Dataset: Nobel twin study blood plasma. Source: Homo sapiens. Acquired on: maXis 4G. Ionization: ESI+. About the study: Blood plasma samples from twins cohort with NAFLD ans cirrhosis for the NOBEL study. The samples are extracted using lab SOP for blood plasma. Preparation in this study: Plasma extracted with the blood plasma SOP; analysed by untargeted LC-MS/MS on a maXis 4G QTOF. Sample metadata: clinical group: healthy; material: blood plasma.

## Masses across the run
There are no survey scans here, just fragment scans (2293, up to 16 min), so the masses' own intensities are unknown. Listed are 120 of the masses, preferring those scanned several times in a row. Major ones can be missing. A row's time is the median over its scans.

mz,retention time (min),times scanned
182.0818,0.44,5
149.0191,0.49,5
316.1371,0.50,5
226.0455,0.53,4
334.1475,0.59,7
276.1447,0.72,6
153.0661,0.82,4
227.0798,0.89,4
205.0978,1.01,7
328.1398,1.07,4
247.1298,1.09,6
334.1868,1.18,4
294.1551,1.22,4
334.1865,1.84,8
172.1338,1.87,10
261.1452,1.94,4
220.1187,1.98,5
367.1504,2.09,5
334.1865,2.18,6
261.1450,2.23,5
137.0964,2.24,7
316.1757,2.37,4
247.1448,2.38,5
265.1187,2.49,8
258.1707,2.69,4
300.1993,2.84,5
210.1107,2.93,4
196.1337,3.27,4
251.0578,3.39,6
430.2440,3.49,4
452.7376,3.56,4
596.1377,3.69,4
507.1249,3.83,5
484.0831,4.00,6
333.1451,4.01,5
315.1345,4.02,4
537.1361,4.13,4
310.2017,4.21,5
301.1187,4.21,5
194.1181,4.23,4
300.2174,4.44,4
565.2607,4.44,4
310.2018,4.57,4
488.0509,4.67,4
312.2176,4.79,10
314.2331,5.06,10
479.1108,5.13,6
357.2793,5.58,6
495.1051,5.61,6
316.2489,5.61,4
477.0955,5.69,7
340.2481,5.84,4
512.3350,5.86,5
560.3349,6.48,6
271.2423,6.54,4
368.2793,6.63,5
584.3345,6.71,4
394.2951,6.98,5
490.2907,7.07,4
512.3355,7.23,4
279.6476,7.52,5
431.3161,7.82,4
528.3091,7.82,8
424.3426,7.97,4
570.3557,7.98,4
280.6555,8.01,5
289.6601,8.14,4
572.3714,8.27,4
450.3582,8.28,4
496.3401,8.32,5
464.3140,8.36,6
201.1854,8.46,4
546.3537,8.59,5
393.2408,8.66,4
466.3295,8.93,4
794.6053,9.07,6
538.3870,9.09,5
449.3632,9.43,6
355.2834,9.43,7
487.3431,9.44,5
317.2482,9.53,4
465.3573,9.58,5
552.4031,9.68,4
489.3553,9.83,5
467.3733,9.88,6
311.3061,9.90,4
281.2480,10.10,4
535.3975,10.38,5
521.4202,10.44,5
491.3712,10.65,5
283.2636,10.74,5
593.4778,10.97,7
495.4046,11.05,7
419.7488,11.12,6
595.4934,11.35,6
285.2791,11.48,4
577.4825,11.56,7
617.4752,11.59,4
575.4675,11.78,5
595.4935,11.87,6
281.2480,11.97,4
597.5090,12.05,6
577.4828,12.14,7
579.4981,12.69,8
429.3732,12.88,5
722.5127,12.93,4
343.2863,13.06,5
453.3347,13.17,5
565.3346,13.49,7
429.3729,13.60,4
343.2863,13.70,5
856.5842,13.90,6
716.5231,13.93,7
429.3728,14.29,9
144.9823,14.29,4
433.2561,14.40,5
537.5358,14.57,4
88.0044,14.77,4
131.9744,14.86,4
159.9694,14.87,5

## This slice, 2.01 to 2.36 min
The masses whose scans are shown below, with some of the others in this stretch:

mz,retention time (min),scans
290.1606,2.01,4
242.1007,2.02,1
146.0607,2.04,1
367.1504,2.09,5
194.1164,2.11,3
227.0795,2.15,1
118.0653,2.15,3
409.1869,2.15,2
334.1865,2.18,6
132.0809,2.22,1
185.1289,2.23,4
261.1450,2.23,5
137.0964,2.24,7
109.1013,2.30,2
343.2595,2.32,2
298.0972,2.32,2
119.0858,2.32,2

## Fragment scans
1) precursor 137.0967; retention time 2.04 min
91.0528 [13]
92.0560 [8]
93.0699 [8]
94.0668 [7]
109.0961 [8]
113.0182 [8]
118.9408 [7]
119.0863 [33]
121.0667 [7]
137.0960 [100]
Ion formula C9H13O+; adduct and structure open. Possibly formed in the source.

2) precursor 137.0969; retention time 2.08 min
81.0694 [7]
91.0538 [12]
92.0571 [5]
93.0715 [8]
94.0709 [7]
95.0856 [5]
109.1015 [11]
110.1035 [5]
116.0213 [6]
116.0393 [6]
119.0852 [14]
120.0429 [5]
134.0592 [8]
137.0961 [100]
Ion formula C9H13O+; adduct and structure open. A better scan would help confirm this.

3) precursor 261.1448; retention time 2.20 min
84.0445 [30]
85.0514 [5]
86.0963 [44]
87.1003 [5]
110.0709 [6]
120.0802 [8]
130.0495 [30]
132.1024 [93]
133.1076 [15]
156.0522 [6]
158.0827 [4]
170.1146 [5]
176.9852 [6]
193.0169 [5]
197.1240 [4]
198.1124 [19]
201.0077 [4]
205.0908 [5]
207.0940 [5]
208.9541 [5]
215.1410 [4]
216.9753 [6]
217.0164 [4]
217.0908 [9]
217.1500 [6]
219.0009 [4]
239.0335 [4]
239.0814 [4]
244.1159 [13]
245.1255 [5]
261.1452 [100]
Tentatively gamma-Glutamylleucine, CC(C)CC(NC(=O)CCC(N)C(=O)O)C(=O)O or a related isomer (C11H20N2O5, [M+H]+).
Chance of each structure for C11H20N2O5 [M+H]+:
  gamma-Glutamylleucine, CC(C)CC(NC(=O)CCC(N)C(=O)O)C(=O)O, p=0.44
  gamma-Glu-Ile, CCC(C)C(NC(=O)CCC(N)C(=O)O)C(=O)O, p=0.28
  2-[[(4S)-4-amino-4-carboxybutanoyl]amino]hexanoic acid, CCCCC(NC(=O)CCC(N)C(=O)O)C(=O)O, p=0.04
  other, p=0.24
Fragment ions:
  m/z 84.0445 C4H6NO+ (C7H15NO4 lost)
  m/z 86.0963 C5H12N+ (C6H9NO5 lost)
  m/z 120.0802 C8H10N+
  m/z 130.0495 C5H8NO3+ (C6H13NO2 lost)
  m/z 132.1024 C6H14NO2+ (C5H7NO3 lost)
  m/z 198.1124 C10H16NO3+ (CH5NO2 lost)
  m/z 261.1452 precursor

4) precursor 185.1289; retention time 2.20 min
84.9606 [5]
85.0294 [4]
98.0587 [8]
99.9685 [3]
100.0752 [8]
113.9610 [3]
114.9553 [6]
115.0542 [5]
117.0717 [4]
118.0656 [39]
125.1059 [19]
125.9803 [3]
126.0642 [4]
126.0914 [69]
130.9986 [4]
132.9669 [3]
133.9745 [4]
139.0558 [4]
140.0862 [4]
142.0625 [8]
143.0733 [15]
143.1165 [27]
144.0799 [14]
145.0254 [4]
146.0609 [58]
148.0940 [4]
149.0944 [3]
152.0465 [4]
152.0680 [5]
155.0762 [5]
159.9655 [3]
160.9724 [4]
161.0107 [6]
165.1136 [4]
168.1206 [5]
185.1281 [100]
Tentatively N-[3-(2-oxopyrrolidin-1-yl)propyl]acetamide, CC(=O)NCCCN1CCCC1=O (C9H16N2O2, [M+H]+).

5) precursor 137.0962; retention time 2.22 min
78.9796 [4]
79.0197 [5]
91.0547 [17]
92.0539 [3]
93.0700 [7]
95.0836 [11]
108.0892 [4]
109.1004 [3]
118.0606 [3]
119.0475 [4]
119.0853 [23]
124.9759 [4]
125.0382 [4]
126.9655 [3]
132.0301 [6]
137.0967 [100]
Ion formula C9H13O+; adduct and structure open. A better scan would help confirm this.

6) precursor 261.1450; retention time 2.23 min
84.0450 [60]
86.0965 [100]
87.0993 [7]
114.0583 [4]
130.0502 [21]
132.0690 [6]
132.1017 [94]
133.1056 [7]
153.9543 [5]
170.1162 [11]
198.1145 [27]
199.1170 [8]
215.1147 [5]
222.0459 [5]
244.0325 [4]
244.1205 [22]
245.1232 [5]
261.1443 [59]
Tentatively gamma-Glutamylleucine, CC(C)CC(NC(=O)CCC(N)C(=O)O)C(=O)O or a related isomer (C11H20N2O5, [M+H]+).
Fragment ions:
  m/z 84.0450 C4H6NO+ (C7H15NO4 lost)
  m/z 86.0965 C5H12N+ (C6H9NO5 lost)
  m/z 130.0502 C5H8NO3+ (C6H13NO2 lost)
  m/z 132.1017 C6H14NO2+ (C5H7NO3 lost)
  m/z 261.1443 precursor

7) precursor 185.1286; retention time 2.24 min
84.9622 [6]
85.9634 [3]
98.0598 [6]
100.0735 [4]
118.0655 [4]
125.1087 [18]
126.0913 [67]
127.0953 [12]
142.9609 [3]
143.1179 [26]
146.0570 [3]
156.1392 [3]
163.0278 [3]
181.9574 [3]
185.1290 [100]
Tentatively N-[3-(2-oxopyrrolidin-1-yl)propyl]acetamide, CC(=O)NCCCN1CCCC1=O (C9H16N2O2, [M+H]+). A better scan would help confirm this.
Chance of each structure for C9H16N2O2 [M+H]+:
  N-[3-(2-oxopyrrolidin-1-yl)propyl]acetamide, CC(=O)NCCCN1CCCC1=O, p=0.61
  other, p=0.39
Fragment ions:
  m/z 98.0598 C5H8NO+ (C4H9NO lost)
  m/z 118.0655 C8H8N+
  m/z 126.0913 C7H12NO+ (C2H5NO lost)
  m/z 143.1179 C7H15N2O+ (C2H2O lost)
  m/z 185.1290 precursor

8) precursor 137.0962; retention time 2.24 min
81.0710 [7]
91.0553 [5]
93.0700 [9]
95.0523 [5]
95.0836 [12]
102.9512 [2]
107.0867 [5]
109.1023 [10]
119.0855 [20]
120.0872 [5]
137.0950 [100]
Ion formula C9H13O+; adduct and structure open. Possibly formed in the source.
Fragment ions:
  m/z 81.0710 C6H9+ (C3H4O lost)
  m/z 91.0553 C7H7+ (C2H6O lost)
  m/z 93.0700 C7H9+ (C2H4O lost)
  m/z 107.0867 C8H11+ (CH2O lost)
  m/z 109.1023 C8H13+ (CO lost)
  m/z 119.0855 C9H11+ (H2O lost)
  m/z 137.0950 precursor

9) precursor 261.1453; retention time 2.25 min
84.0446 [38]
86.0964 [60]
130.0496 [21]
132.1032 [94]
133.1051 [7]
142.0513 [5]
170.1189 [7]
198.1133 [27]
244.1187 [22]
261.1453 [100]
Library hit: gamma-Glutamylleucine; C11H20N2O5; [M+H]+; CC(C)CC(N=C(O)CCC(N)C(=O)O)C(=O)O. Isomers are not excluded.
Fragment ions:
  m/z 84.0446 C4H6NO+ (C7H15NO4 lost)
  m/z 86.0964 C5H12N+ (C6H9NO5 lost)
  m/z 130.0496 C5H8NO3+ (C6H13NO2 lost)
  m/z 170.1189 C9H16NO2+ (C2H5NO3 lost)
  m/z 198.1133 C10H16NO3+ (CH5NO2 lost)
  m/z 244.1187 C11H18NO5+ (NH3 lost)
  m/z 261.1453 precursor

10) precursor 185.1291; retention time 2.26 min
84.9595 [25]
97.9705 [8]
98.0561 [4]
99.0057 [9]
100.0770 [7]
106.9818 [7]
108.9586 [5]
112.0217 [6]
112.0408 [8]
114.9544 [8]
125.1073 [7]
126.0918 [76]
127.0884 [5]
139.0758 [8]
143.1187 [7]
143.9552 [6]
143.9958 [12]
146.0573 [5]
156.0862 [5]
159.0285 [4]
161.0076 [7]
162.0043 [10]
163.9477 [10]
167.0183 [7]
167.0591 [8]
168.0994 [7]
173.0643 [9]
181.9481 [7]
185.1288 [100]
Likely formula C9H16N2O2 ([M+H]+, ion C9H17N2O2+).

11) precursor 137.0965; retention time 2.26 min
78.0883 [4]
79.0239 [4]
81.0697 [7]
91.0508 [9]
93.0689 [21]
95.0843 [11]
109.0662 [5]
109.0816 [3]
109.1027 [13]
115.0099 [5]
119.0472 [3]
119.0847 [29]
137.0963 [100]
Ion formula C9H13O+; adduct and structure open. Possibly formed in the source.

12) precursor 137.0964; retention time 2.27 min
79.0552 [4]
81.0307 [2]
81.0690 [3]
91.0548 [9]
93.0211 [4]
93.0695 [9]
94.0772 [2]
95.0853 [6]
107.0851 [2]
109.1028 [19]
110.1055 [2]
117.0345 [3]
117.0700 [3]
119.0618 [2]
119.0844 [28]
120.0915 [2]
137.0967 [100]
Ion formula C9H13O+; adduct and structure open. Possibly formed in the source.

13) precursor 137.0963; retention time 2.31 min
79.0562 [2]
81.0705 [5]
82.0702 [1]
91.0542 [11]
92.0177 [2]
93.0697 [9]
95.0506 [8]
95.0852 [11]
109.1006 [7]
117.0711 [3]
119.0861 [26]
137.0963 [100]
Ion formula C9H13O+; adduct and structure open.
Fragment ions:
  m/z 81.0705 C6H9+ (C3H4O lost)
  m/z 91.0542 C7H7+ (C2H6O lost)
  m/z 93.0697 C7H9+ (C2H4O lost)
  m/z 95.0852 C7H11+ (C2H2O lost)
  m/z 109.1006 C8H13+ (CO lost)
  m/z 119.0861 C9H11+ (H2O lost)
  m/z 137.0963 precursor

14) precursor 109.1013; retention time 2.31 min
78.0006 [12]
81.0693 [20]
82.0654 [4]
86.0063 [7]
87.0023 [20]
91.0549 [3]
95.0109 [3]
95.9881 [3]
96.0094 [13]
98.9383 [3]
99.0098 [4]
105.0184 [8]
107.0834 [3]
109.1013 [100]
Ion formula C8H13+; adduct and structure open. Possibly formed in the source.

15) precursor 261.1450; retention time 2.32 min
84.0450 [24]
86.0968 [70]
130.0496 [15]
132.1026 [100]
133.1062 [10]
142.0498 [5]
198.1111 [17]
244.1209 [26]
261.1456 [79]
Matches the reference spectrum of gamma-Glutamylleucine. Formula C11H20N2O5, ion [M+H]+, structure CC(C)CC(N=C(O)CCC(N)C(=O)O)C(=O)O. A positional isomer or stereoisomer could give the same spectrum.
Fragment ions:
  m/z 84.0450 C4H6NO+ (C7H15NO4 lost)
  m/z 86.0968 C5H12N+ (C6H9NO5 lost)
  m/z 130.0496 C5H8NO3+ (C6H13NO2 lost)
  m/z 132.1026 C6H14NO2+ (C5H7NO3 lost)
  m/z 142.0498 C6H8NO3+ (C5H13NO2 lost)
  m/z 261.1456 precursor

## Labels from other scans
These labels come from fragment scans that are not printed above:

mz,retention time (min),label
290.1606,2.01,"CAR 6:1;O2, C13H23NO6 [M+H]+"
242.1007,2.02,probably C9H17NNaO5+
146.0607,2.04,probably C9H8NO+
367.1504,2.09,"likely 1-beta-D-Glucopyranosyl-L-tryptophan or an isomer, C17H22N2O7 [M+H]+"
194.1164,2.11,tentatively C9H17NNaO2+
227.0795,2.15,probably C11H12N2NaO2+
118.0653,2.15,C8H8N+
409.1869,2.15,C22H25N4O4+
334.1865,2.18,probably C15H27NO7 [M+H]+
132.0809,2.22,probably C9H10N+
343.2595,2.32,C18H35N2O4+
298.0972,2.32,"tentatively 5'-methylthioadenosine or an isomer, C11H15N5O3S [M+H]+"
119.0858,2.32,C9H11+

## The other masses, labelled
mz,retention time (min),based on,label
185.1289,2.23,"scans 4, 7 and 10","tentatively N-[3-(2-oxopyrrolidin-1-yl)propyl]acetamide, C9H16N2O2 [M+H]+"
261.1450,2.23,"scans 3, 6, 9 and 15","putatively gamma-Glutamylleucine or an isomer, C11H20N2O5 [M+H]+"
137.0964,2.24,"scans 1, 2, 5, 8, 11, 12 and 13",probably C9H13O+
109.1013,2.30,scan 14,probably C8H13+